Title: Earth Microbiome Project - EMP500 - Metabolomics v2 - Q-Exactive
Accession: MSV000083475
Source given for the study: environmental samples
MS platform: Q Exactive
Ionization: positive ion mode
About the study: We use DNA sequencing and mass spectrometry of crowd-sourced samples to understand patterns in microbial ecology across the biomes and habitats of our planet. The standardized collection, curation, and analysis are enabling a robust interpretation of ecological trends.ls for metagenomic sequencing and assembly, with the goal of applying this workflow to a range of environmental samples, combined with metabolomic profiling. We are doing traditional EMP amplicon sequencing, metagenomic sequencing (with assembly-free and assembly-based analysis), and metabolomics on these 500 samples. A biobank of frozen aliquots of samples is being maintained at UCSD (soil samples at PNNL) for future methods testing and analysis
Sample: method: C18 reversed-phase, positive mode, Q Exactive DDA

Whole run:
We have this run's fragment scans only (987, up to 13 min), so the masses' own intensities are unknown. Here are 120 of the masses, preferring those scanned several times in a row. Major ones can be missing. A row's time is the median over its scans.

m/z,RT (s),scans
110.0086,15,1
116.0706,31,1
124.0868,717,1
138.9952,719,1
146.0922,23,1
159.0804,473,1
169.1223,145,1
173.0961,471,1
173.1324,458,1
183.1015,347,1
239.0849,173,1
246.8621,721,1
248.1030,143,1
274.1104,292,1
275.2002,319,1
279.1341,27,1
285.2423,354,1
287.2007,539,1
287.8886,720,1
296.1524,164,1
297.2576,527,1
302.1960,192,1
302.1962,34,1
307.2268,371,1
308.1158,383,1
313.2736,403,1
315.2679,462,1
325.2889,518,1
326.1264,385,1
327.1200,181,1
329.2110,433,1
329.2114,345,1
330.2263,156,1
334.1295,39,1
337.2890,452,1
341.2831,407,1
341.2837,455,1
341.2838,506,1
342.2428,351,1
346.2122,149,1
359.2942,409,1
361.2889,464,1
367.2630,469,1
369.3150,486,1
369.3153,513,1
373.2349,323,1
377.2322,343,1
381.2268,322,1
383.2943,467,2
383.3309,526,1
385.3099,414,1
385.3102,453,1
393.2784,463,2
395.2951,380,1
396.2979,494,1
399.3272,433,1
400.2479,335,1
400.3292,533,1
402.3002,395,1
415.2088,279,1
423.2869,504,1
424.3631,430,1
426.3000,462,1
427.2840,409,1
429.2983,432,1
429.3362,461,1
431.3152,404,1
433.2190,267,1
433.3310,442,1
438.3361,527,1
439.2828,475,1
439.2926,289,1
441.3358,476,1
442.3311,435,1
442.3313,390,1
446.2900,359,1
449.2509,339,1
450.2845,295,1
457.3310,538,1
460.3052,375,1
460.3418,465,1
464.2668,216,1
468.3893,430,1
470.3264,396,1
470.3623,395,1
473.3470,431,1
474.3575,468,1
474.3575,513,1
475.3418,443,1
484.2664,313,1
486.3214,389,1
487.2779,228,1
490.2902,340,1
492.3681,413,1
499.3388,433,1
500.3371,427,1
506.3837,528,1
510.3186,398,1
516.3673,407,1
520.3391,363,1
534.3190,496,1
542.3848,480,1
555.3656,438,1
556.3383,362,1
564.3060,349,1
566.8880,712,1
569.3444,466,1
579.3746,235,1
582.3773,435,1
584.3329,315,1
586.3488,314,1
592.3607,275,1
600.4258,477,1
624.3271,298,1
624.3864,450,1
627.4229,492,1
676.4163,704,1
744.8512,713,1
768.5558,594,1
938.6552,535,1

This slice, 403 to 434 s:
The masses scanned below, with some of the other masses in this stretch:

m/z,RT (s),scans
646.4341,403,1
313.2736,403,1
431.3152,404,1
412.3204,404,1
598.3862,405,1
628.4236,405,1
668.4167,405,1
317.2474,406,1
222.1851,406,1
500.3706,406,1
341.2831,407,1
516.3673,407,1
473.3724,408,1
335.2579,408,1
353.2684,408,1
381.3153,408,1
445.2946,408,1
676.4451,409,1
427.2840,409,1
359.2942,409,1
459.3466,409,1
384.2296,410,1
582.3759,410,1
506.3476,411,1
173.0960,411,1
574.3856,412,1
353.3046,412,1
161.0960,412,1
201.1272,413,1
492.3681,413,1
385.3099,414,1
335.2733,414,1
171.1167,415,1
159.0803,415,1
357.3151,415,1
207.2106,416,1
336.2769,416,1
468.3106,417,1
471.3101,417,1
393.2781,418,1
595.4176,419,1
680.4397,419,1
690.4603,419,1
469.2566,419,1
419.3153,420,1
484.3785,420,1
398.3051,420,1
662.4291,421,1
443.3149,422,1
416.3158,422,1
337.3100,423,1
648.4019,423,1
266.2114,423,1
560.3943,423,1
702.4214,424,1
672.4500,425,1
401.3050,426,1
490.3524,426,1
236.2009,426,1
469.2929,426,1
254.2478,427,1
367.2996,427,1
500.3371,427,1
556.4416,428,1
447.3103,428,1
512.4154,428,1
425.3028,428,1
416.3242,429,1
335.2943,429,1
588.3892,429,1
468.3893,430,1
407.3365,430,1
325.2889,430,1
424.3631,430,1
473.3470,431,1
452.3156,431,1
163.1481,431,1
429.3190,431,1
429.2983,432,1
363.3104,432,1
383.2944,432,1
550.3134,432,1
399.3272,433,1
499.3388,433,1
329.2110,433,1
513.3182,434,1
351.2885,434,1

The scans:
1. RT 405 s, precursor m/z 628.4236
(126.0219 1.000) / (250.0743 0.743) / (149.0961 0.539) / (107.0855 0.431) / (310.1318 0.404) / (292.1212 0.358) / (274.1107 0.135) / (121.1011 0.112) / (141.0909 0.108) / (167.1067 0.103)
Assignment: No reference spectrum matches. Formula candidates: C34H62NO7S+, score 0.83. Under C34H62NO7S+: fragments: 310.1318 C12H24NO6S+, 292.1212 C12H22NO5S+, 274.1107 C12H20NO4S+, 250.0743 C9H16NO5S+, 167.1067 C10H15O2+, 149.0961 C10H13O+, 141.0909 C8H13O2+, 126.0219 C2H8NO3S+, 107.0855 C8H11+.

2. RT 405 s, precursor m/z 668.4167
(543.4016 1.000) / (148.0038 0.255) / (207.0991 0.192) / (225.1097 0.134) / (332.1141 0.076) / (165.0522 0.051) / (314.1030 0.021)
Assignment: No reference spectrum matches. Formula candidates: C34H63NNaO8S+, score 0.10.

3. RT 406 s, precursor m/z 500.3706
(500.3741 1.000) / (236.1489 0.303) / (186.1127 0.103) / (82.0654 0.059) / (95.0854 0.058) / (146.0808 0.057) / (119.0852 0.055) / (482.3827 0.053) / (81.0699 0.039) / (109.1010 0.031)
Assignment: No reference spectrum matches. No formula scored well. Small ions: 146.0808 C6H12NO3+, 119.0852 C9H11+, 109.1010 C8H13+, 95.0854 C7H11+, 82.0654 C5H8N+, 81.0699 C6H9+.

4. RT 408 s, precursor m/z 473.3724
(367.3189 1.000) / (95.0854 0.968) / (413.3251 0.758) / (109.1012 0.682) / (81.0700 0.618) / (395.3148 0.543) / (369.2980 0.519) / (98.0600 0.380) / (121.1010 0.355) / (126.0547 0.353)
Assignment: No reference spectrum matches. No formula scored well. Small ions: 126.0547 C6H8NO2+, 109.1012 C8H13+, 98.0600 C5H8NO+, 95.0854 C7H11+, 81.0700 C6H9+.

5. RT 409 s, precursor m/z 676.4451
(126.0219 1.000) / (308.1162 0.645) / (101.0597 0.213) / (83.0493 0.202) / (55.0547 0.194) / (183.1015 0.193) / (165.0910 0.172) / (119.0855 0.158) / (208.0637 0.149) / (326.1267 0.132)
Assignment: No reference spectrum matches. Formula candidates: C35H66NO9S+, score 0.81. Under C35H66NO9S+: peaks explained: 326.1267 C12H24NO7S+, 308.1162 C12H22NO6S+, 208.0637 C7H14NO4S+, 183.1015 C10H15O3+, 165.0910 C10H13O2+, 119.0855 C9H11+, 101.0597 C5H9O2+, 83.0493 C5H7O+, 55.0547 C4H7+.

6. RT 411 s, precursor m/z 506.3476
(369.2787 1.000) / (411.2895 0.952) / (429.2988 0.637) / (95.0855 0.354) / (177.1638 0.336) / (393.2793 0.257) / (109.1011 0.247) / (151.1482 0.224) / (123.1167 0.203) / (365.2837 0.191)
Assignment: The ion is C29H48NO6+. (p = 1.00).
Fragment ions:
m/z 429.2988 C27H41O4+ loss of C2H7NO2
m/z 411.2895 C27H39O3+
m/z 393.2793 C27H37O2+
m/z 369.2787 C25H37O2+
m/z 365.2837 C26H37O+
m/z 177.1638 C13H21+
m/z 151.1482 C11H19+
m/z 109.1011 C8H13+
m/z 95.0855 C7H11+

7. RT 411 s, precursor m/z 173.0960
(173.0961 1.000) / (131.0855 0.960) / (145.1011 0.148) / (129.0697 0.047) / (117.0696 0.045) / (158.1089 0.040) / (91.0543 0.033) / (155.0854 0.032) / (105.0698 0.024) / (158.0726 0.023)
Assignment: The ion is C12H13O+. (p = 1.00).
Fragment ions:
m/z 173.0961 precursor
m/z 145.1011 C11H13+ loss of CO
m/z 131.0855 C10H11+ loss of C2H2O
m/z 129.0697 C10H9+ loss of C2H4O
m/z 117.0696 C9H9+ loss of C3H4O

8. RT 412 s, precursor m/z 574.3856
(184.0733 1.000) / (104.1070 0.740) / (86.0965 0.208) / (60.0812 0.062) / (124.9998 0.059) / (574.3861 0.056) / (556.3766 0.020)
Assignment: Level 3: LPC 22:3 | C30H56NO7P | [M+H]+.
Fragment ions:
m/z 574.3861 precursor
m/z 184.0733 C5H15NO4P+
m/z 124.9998 C2H6O4P+
m/z 104.1070 C5H14NO+
m/z 86.0965 C5H12N+
m/z 60.0812 C3H10N+

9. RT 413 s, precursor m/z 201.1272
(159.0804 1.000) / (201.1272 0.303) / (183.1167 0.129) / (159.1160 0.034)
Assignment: The ion is C14H17O+. (p = 0.99).
Fragment ions:
m/z 201.1272 precursor
m/z 183.1167 C14H15+ loss of H2O
m/z 159.0804 C11H11O+ loss of C3H6

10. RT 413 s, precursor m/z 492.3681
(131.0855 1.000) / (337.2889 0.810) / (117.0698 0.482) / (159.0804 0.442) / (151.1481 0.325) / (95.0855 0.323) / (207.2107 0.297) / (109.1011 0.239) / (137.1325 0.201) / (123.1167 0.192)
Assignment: Likely formula C29H46O5 ([M+NH4]+, ion C29H50NO5+). (p = 0.99).
Fragment ions:
m/z 207.2107 C15H27+
m/z 159.0804 C11H11O+
m/z 151.1481 C11H19+
m/z 137.1325 C10H17+
m/z 131.0855 C10H11+
m/z 117.0698 C9H9+
m/z 109.1011 C8H13+
m/z 95.0855 C7H11+

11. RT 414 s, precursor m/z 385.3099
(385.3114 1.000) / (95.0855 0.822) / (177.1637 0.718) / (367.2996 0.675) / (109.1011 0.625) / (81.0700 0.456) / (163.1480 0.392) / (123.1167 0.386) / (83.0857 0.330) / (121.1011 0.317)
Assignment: The ion is C26H41O2+. (p = 1.00).
Fragment ions:
m/z 385.3114 precursor
m/z 367.2996 C26H39O+ loss of H2O
m/z 177.1637 C13H21+
m/z 163.1480 C12H19+
m/z 109.1011 C8H13+
m/z 95.0855 C7H11+
m/z 83.0857 C6H11+
m/z 81.0700 C6H9+

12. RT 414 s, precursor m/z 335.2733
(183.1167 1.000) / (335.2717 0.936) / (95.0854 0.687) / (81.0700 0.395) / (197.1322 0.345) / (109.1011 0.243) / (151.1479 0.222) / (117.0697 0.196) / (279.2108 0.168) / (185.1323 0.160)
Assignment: Tentative composition C25H35+. (p = 0.56).
Fragment ions:
m/z 335.2717 precursor
m/z 279.2108 C21H27+ loss of C4H8
m/z 197.1322 C15H17+
m/z 185.1323 C14H17+
m/z 183.1167 C14H15+
m/z 151.1479 C11H19+
m/z 117.0697 C9H9+
m/z 109.1011 C8H13+
m/z 95.0854 C7H11+
m/z 81.0700 C6H9+

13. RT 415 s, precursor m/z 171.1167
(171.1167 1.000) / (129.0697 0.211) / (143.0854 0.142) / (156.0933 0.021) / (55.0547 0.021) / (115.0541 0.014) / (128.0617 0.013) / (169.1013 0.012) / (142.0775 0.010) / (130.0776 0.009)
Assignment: The ion is C13H15+. (p = 0.99).
Fragment ions:
m/z 171.1167 precursor
m/z 143.0854 C11H11+ loss of C2H4
m/z 129.0697 C10H9+ loss of C3H6
m/z 115.0541 C9H7+ loss of C4H8
m/z 55.0547 C4H7+

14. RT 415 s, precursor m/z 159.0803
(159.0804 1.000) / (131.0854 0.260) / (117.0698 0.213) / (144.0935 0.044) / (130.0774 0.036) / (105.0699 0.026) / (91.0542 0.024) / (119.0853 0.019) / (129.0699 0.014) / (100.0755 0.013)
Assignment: The ion is C11H11O+. (p = 0.99).
Fragment ions:
m/z 159.0804 precursor
m/z 131.0854 C10H11+ loss of CO
m/z 130.0774 C10H10+•
m/z 129.0699 C10H9+ loss of CH2O
m/z 117.0698 C9H9+ loss of C2H2O
m/z 105.0699 C8H9+ loss of C3H2O
m/z 91.0542 C7H7+ loss of C4H4O

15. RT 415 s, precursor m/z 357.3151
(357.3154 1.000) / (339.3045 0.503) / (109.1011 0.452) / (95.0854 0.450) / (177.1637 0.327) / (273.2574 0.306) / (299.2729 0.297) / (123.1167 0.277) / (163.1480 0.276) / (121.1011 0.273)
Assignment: The ion is C25H41O+. (p = 0.99).
Fragment ions:
m/z 357.3154 precursor
m/z 339.3045 C25H39+ loss of H2O
m/z 299.2729 C22H35+ loss of C3H6O
m/z 273.2574 C20H33+ loss of C5H8O
m/z 177.1637 C13H21+
m/z 163.1480 C12H19+
m/z 109.1011 C8H13+
m/z 95.0854 C7H11+

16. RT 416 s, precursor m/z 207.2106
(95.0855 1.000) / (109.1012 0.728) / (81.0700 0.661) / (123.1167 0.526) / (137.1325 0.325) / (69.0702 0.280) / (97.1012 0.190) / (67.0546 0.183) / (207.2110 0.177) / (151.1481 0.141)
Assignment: The ion is C15H27+. (p = 1.00).
Fragment ions:
m/z 207.2110 precursor
m/z 151.1481 C11H19+ loss of C4H8
m/z 137.1325 C10H17+ loss of C5H10
m/z 109.1012 C8H13+ loss of C7H14
m/z 97.1012 C7H13+
m/z 95.0855 C7H11+
m/z 81.0700 C6H9+
m/z 69.0702 C5H9+
m/z 67.0546 C5H7+

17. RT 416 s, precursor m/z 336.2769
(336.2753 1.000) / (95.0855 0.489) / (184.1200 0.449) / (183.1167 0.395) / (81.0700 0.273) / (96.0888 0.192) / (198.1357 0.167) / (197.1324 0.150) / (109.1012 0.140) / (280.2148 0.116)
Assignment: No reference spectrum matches. No formula scored well. Neutral losses: C4H8 to 280.2148. Small ions: 109.1012 C8H13+, 95.0855 C7H11+, 81.0700 C6H9+.

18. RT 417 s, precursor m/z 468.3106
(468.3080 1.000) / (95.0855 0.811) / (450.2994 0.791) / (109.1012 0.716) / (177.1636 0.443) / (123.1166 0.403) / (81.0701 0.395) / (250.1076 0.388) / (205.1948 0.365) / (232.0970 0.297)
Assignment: The ion is best explained as C29H42NO4+.
Fragment ions:
m/z 468.3080 precursor
m/z 450.2994 C29H40NO3+ loss of H2O
m/z 250.1076 C13H16NO4+
m/z 232.0970 C13H14NO3+
m/z 205.1948 C15H25+
m/z 177.1636 C13H21+
m/z 109.1012 C8H13+
m/z 95.0855 C7H11+
m/z 81.0701 C6H9+

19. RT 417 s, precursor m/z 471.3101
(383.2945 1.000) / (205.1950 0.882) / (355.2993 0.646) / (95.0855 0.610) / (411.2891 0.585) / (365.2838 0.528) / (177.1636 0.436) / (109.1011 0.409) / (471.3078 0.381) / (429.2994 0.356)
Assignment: Tentative composition C29H43O5+. (p = 0.77).
Fragment ions:
m/z 471.3078 precursor
m/z 429.2994 C27H41O4+ loss of C2H2O
m/z 411.2891 C27H39O3+ loss of C2H4O2
m/z 383.2945 C26H39O2+ loss of C3H4O3
m/z 365.2838 C26H37O+
m/z 355.2993 C25H39O+
m/z 205.1950 C15H25+
m/z 177.1636 C13H21+
m/z 109.1011 C8H13+
m/z 95.0855 C7H11+

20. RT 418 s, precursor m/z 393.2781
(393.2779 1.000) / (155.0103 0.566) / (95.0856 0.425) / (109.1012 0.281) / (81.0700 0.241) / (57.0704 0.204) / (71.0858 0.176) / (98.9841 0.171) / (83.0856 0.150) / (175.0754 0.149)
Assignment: The ion is C27H37O2+. (p = 0.93).
Fragment ions:
m/z 393.2779 precursor
m/z 175.0754 C11H11O2+
m/z 109.1012 C8H13+
m/z 95.0856 C7H11+
m/z 83.0856 C6H11+
m/z 81.0700 C6H9+
m/z 71.0858 C5H11+
m/z 57.0704 C4H9+

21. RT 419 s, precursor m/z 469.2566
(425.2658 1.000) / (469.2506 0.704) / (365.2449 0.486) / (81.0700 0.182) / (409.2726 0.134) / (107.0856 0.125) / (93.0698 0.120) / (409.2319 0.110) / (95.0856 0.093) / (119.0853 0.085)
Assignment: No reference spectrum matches. No formula scored well. Neutral losses: CO2 to 425.2658. Small ions: 119.0853 C9H11+, 107.0856 C8H11+, 95.0856 C7H11+, 93.0698 C7H9+, 81.0700 C6H9+.

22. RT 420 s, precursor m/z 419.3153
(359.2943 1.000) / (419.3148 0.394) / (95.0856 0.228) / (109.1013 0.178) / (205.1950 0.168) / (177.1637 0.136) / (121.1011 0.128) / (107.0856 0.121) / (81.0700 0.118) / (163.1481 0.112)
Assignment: The ion is C26H43O4+. (p = 1.00).
Fragment ions:
m/z 419.3148 precursor
m/z 359.2943 C24H39O2+ loss of C2H4O2
m/z 205.1950 C15H25+
m/z 177.1637 C13H21+
m/z 163.1481 C12H19+
m/z 109.1013 C8H13+
m/z 107.0856 C8H11+
m/z 95.0856 C7H11+
m/z 81.0700 C6H9+

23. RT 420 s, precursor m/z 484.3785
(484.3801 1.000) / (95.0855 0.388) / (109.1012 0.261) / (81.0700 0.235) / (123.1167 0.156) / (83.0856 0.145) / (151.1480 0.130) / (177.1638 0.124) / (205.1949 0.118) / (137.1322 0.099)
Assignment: The ion is C31H50NO3+. (p = 0.99).
Fragment ions:
m/z 484.3801 precursor
m/z 205.1949 C15H25+
m/z 177.1638 C13H21+
m/z 151.1480 C11H19+
m/z 137.1322 C10H17+
m/z 109.1012 C8H13+
m/z 95.0855 C7H11+
m/z 83.0856 C6H11+
m/z 81.0700 C6H9+

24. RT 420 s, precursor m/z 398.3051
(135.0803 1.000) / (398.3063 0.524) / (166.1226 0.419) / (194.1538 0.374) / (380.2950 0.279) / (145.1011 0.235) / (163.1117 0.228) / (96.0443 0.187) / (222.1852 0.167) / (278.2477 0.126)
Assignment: The ion is C26H40NO2+. (p = 0.99).
Fragment ions:
m/z 398.3063 precursor
m/z 380.2950 C26H38NO+ loss of H2O
m/z 278.2477 C18H32NO+
m/z 222.1852 C14H24NO+
m/z 194.1538 C12H20NO+
m/z 166.1226 C10H16NO+
m/z 163.1117 C11H15O+
m/z 145.1011 C11H13+
m/z 135.0803 C9H11O+
m/z 96.0443 C5H6NO+

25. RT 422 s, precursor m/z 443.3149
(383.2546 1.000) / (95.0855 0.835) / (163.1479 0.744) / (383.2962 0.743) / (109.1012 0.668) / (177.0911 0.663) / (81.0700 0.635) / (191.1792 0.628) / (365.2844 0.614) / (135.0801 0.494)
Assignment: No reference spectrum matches. No formula scored well. Small ions: 163.1479 C12H19+, 135.0801 C9H11O+, 109.1012 C8H13+, 95.0855 C7H11+, 81.0700 C6H9+.

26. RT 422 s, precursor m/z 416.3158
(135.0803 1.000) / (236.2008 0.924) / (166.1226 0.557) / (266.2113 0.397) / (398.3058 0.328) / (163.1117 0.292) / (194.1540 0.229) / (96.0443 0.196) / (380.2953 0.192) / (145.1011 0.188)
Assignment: The ion is C26H42NO3+. (p = 1.00). Likely class: Prenol lipids.
Fragment ions:
m/z 398.3058 C26H40NO2+ loss of H2O
m/z 380.2953 C26H38NO+ loss of 2 H2O
m/z 266.2113 C16H28NO2+
m/z 236.2008 C15H26NO+
m/z 194.1540 C12H20NO+
m/z 166.1226 C10H16NO+
m/z 163.1117 C11H15O+
m/z 145.1011 C11H13+
m/z 135.0803 C9H11O+
m/z 96.0443 C5H6NO+

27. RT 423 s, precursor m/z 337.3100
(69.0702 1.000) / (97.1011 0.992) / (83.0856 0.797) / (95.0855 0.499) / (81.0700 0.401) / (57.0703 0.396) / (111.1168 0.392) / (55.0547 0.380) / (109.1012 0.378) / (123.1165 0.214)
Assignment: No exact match. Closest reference: FA 22:1 ([M+H]+ 339.3258), shifted by -2.0157 (-H2). 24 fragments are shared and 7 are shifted. That gives C22H40O2 ([M+H]+). Reads as two fewer hydrogens (one more ring or double bond). Treat the relationship as a lead only.
Fragment ions:
m/z 111.1168 C8H15+
m/z 109.1012 C8H13+
m/z 97.1011 C7H13+
m/z 95.0855 C7H11+
m/z 83.0856 C6H11+
m/z 81.0700 C6H9+
m/z 69.0702 C5H9+
m/z 57.0703 C4H9+
m/z 55.0547 C4H7+

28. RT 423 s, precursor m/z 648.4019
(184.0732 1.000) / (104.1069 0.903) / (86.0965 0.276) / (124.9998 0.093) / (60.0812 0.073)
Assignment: ether phosphatidylcholine; PC O-28:8; C36H58NO7P; [M+H]+.
Fragment ions:
m/z 184.0732 C5H15NO4P+
m/z 124.9998 C2H6O4P+
m/z 104.1069 C5H14NO+
m/z 86.0965 C5H12N+
m/z 60.0812 C3H10N+

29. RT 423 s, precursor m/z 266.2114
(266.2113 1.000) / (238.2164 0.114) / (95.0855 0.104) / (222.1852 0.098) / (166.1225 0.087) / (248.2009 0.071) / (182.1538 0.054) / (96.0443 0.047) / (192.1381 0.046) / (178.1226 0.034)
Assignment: The ion is C16H28NO2+. (p = 0.99).
Fragment ions:
m/z 266.2113 precursor
m/z 248.2009 C16H26NO+ loss of H2O
m/z 238.2164 C15H28NO+ loss of CO
m/z 222.1852 C14H24NO+ loss of C2H4O
m/z 192.1381 C12H18NO+ loss of C4H10O
m/z 182.1538 C11H20NO+ loss of C5H8O
m/z 178.1226 C11H16NO+ loss of C5H12O
m/z 166.1225 C10H16NO+
m/z 96.0443 C5H6NO+
m/z 95.0855 C7H11+

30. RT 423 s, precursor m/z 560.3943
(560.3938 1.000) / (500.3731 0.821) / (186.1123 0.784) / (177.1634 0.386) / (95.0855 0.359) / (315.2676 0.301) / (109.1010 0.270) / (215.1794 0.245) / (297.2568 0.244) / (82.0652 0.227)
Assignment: Tentative composition C33H54NO6+. (p = 0.82).
Fragment ions:
m/z 560.3938 precursor
m/z 500.3731 C31H50NO4+ loss of C2H4O2
m/z 315.2676 C22H35O+
m/z 297.2568 C22H33+
m/z 215.1794 C16H23+
m/z 186.1123 C9H16NO3+
m/z 177.1634 C13H21+
m/z 109.1010 C8H13+
m/z 95.0855 C7H11+
m/z 82.0652 C5H8N+

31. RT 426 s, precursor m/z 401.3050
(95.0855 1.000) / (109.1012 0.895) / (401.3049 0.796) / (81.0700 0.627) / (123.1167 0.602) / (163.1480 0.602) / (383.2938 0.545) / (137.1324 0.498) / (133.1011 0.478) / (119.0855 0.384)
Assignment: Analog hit: Alpha-Boswellic acid | CC1(C)CCC2(C)CCC3(C)C(=CCC4C5(C)CCC(O)C(C)(C(=O)O)C5CCC43C)C2C1 | [M+H]+ | delta -56.0626 | -C4H8. (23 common, 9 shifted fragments) Likely C26H40O3, observed as [M+H]+. The scaffold is a hypothesis.
Fragment ions:
m/z 401.3049 precursor
m/z 383.2938 C26H39O2+ loss of H2O
m/z 163.1480 C12H19+
m/z 137.1324 C10H17+
m/z 119.0855 C9H11+
m/z 109.1012 C8H13+
m/z 95.0855 C7H11+
m/z 81.0700 C6H9+

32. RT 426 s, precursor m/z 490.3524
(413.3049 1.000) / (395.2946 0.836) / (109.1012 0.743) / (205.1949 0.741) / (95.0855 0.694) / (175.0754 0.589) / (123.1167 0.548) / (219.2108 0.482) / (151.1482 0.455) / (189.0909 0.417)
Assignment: The ion is C29H48NO5+. (p = 1.00).
Fragment ions:
m/z 413.3049 C27H41O3+ loss of C2H7NO2
m/z 395.2946 C27H39O2+
m/z 219.2108 C16H27+
m/z 205.1949 C15H25+
m/z 189.0909 C12H13O2+
m/z 175.0754 C11H11O2+
m/z 151.1482 C11H19+
m/z 109.1012 C8H13+
m/z 95.0855 C7H11+

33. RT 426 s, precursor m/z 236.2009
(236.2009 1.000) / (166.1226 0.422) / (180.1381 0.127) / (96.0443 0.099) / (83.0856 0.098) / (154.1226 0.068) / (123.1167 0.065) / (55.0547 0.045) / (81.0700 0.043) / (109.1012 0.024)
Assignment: The ion is C15H26NO+. (p = 0.99).
Fragment ions:
m/z 236.2009 precursor
m/z 180.1381 C11H18NO+ loss of C4H8
m/z 166.1226 C10H16NO+ loss of C5H10
m/z 154.1226 C9H16NO+ loss of C6H10
m/z 109.1012 C8H13+
m/z 96.0443 C5H6NO+
m/z 83.0856 C6H11+
m/z 81.0700 C6H9+
m/z 55.0547 C4H7+

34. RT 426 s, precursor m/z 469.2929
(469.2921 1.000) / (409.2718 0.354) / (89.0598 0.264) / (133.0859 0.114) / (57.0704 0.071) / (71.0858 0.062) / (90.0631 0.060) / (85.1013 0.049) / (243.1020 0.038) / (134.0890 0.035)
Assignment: Tentative composition C27H42NaO5+. This ion alone may not settle the call. (p = 0.62).
Fragment ions:
m/z 469.2921 precursor
m/z 409.2718 C25H38NaO3+ loss of C2H4O2
m/z 243.1020 C15H15O3+
m/z 85.1013 C6H13+
m/z 71.0858 C5H11+
m/z 57.0704 C4H9+

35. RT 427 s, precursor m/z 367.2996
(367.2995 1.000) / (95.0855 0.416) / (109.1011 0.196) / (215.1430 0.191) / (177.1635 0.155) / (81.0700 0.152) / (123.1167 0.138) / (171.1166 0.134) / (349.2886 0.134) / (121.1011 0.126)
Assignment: The ion is C26H39O+. (p = 0.92).
Fragment ions:
m/z 367.2995 precursor
m/z 349.2886 C26H37+ loss of H2O
m/z 215.1430 C15H19O+
m/z 177.1635 C13H21+
m/z 171.1166 C13H15+
m/z 109.1011 C8H13+
m/z 95.0855 C7H11+
m/z 81.0700 C6H9+

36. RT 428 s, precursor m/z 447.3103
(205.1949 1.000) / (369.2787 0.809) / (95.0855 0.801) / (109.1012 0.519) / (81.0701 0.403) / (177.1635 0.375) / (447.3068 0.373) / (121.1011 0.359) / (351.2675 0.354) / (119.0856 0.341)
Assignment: The ion is C27H43O5+. (p = 0.99).
Fragment ions:
m/z 447.3068 precursor
m/z 369.2787 C25H37O2+ loss of C2H6O3
m/z 351.2675 C25H35O+
m/z 205.1949 C15H25+
m/z 177.1635 C13H21+
m/z 119.0856 C9H11+
m/z 109.1012 C8H13+
m/z 95.0855 C7H11+
m/z 81.0701 C6H9+

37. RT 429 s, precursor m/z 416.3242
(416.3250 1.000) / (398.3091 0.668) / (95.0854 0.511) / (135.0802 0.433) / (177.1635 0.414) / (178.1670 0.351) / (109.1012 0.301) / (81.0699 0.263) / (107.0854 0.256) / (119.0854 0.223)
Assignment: The ion is C27H43O3+. What was isolated is the M+1 isotope of that ion. (p = 0.96)

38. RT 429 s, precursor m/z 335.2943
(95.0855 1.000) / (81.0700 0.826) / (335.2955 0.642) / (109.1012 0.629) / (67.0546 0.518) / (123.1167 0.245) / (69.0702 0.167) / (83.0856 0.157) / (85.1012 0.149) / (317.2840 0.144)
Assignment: The ion is C22H39O2+. (p = 1.00).
Fragment ions:
m/z 335.2955 precursor
m/z 317.2840 C22H37O+ loss of H2O
m/z 109.1012 C8H13+
m/z 95.0855 C7H11+
m/z 85.1012 C6H13+
m/z 83.0856 C6H11+
m/z 81.0700 C6H9+
m/z 69.0702 C5H9+
m/z 67.0546 C5H7+

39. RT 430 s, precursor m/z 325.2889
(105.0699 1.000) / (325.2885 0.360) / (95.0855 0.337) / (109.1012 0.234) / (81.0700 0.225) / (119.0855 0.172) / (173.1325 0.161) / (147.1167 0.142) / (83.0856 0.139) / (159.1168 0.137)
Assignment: The ion is C24H37+. (p = 0.94).
Fragment ions:
m/z 325.2885 precursor
m/z 173.1325 C13H17+
m/z 159.1168 C12H15+
m/z 147.1167 C11H15+
m/z 119.0855 C9H11+
m/z 109.1012 C8H13+
m/z 105.0699 C8H9+
m/z 95.0855 C7H11+
m/z 83.0856 C6H11+
m/z 81.0700 C6H9+

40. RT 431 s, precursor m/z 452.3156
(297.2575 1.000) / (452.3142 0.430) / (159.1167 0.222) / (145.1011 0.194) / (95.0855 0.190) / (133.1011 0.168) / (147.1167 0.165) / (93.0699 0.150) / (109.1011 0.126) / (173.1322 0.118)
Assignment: The ion is C29H42NO3+. (p = 0.93).
Fragment ions:
m/z 452.3142 precursor
m/z 297.2575 C22H33+
m/z 173.1322 C13H17+
m/z 159.1167 C12H15+
m/z 147.1167 C11H15+
m/z 145.1011 C11H13+
m/z 109.1011 C8H13+
m/z 95.0855 C7H11+
m/z 93.0699 C7H9+

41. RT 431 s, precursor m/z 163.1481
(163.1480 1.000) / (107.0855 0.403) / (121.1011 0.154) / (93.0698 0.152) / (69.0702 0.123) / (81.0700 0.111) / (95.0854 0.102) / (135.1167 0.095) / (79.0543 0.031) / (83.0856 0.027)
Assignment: The ion is C12H19+. (p = 1.00).
Fragment ions:
m/z 163.1480 precursor
m/z 107.0855 C8H11+ loss of C4H8
m/z 95.0854 C7H11+ loss of C5H8
m/z 93.0698 C7H9+ loss of C5H10
m/z 83.0856 C6H11+ loss of C6H8
m/z 81.0700 C6H9+ loss of C6H10
m/z 79.0543 C6H7+ loss of C6H12
m/z 69.0702 C5H9+ loss of C7H10

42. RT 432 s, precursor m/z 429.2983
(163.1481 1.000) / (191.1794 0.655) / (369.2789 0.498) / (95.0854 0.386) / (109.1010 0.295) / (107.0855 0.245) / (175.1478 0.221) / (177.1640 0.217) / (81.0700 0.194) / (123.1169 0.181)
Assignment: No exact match. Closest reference: 3-O-acetyl-11-hydroxy-beta-boswellic acid, CC(=O)OC1CCC2(C)C(CCC3(C)C2C(O)C=C2C4C(C)C(C)CCC4(C)CCC23C)C1(C)C(=O)O ([M+H-H2O]+ 497.3625), shifted by -68.0626 (-C5H8). (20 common, 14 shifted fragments) Ion formula C27H41O4+. The scaffold is a hypothesis.
Fragment ions:
m/z 369.2789 C25H37O2+ loss of C2H4O2
m/z 191.1794 C14H23+
m/z 177.1640 C13H21+
m/z 175.1478 C13H19+
m/z 163.1481 C12H19+
m/z 109.1010 C8H13+
m/z 107.0855 C8H11+
m/z 95.0854 C7H11+
m/z 81.0700 C6H9+

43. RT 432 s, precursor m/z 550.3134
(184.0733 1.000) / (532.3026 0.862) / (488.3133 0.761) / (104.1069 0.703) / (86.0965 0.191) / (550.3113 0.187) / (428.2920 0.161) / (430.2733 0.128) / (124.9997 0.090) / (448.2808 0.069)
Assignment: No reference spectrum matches. Formula candidates: C26H49NO9P+, score 0.66; C31H45NNaO6+, score 0.32. If right, neutral C26H48NO9P, [M+H]+. Under C26H49NO9P+: assigned product ions: 532.3026 C26H47NO8P+, 488.3133 C25H47NO6P+, 448.2808 C22H43NO6P+, 428.2920 C23H43NO4P+, 184.0733 C5H15NO4P+, 124.9997 C2H6O4P+, 104.1069 C5H14NO+, 86.0965 C5H12N+. Neutral losses: H2O to 532.3026.

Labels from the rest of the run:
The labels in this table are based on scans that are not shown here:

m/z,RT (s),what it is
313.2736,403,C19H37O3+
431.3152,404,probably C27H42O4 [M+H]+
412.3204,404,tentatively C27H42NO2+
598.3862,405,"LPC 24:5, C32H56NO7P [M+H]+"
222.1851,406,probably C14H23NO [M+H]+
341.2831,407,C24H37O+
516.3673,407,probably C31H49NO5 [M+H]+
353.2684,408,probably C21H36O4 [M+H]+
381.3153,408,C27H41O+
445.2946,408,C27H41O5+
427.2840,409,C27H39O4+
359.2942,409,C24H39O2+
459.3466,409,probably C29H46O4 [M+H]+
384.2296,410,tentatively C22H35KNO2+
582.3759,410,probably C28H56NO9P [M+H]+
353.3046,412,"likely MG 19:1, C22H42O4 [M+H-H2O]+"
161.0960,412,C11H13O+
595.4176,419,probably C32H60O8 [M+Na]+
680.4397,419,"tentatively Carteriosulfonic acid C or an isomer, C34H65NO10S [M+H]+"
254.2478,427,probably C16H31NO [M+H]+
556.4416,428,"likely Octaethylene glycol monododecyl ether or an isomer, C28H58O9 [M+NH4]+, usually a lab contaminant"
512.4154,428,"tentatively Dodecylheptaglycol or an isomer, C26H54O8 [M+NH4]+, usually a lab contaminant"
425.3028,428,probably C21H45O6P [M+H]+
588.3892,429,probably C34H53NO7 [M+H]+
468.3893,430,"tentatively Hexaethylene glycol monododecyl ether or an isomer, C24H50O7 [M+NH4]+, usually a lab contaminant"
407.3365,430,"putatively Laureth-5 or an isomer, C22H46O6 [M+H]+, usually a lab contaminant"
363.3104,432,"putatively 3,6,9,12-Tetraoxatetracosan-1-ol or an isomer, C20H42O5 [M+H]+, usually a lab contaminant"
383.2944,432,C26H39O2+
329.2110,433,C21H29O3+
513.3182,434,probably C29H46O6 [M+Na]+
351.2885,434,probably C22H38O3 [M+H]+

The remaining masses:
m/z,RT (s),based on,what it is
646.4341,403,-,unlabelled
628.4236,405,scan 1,unlabelled
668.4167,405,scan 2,unlabelled
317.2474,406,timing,probably [M+H-2H2O]+ of the molecule that gives 353.2684 (C21H36O4)
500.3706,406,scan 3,unlabelled
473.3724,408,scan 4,unlabelled
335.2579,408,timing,probably [M+H-H2O]+ of the molecule that gives 353.2684 (C21H36O4)
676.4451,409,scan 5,unlabelled
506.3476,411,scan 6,C29H48NO6+
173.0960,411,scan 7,C12H13O+
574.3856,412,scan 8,"LPC 22:3, C30H56NO7P [M+H]+"
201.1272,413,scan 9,C14H17O+
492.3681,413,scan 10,probably C29H46O5 [M+NH4]+
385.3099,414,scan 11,C26H41O2+
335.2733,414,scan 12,tentatively C25H35+
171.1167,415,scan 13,C13H15+
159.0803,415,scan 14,C11H11O+
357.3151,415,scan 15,C25H41O+
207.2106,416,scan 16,C15H27+
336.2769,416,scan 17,unlabelled
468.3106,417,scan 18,C29H42NO4+
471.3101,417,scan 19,tentatively C29H43O5+
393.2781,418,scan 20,C27H37O2+
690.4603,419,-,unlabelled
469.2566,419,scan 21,unlabelled
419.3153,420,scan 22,C26H43O4+
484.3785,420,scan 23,C31H50NO3+
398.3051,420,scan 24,C26H40NO2+
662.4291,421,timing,probably [M+H-H2O]+ of the molecule that gives 680.4397 (tentatively Carteriosulfonic acid C or an isomer)
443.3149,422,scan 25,unlabelled
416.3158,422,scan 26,C26H42NO3+
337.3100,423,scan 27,probably C22H40O2 [M+H]+
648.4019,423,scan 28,"PC O-28:8, C36H58NO7P [M+H]+"
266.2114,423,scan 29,C16H28NO2+
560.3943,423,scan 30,tentatively C33H54NO6+
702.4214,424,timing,probably [M+Na]+ of the molecule that gives 680.4397 (tentatively Carteriosulfonic acid C or an isomer)
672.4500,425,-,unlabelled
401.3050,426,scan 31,probably C26H40O3 [M+H]+
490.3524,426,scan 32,C29H48NO5+
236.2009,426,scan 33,C15H26NO+
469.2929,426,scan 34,tentatively C27H42NaO5+
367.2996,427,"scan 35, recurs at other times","C26H39O+ (perhaps background, or a peak's tail)"
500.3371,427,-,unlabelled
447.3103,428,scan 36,C27H43O5+
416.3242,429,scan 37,perhaps an isotope peak of C27H43O3+
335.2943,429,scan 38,C22H39O2+
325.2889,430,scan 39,C24H37+
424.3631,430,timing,"probably [M+NH4]+ of the molecule that gives 407.3365 (putatively Laureth-5 or an isomer), usually a lab contaminant"
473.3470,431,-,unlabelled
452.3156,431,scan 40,C29H42NO3+
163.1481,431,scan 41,C12H19+
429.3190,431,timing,"probably [M+Na]+ of the molecule that gives 407.3365 (putatively Laureth-5 or an isomer), usually a lab contaminant"
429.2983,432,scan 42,C27H41O4+
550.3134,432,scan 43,unlabelled
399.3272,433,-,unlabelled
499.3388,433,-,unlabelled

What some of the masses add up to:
- At 408 s, 3 masses probably come from one molecule, C21H36O4: 353.2684 [M+H]+, 335.2579 [M+H-H2O]+ and 317.2474 [M+H-2H2O]+.
- At 419 s, 3 masses probably come from one molecule, tentatively Carteriosulfonic acid C or an isomer (C34H65NO10S): 680.4397 [M+H]+, 702.4214 [M+Na]+ and 662.4291 [M+H-H2O]+.
- At 430 s, 3 masses probably come from one molecule, putatively Laureth-5 or an isomer (C22H46O6), usually a lab contaminant: 407.3365 [M+H]+, 429.3190 [M+Na]+ and 424.3631 [M+NH4]+.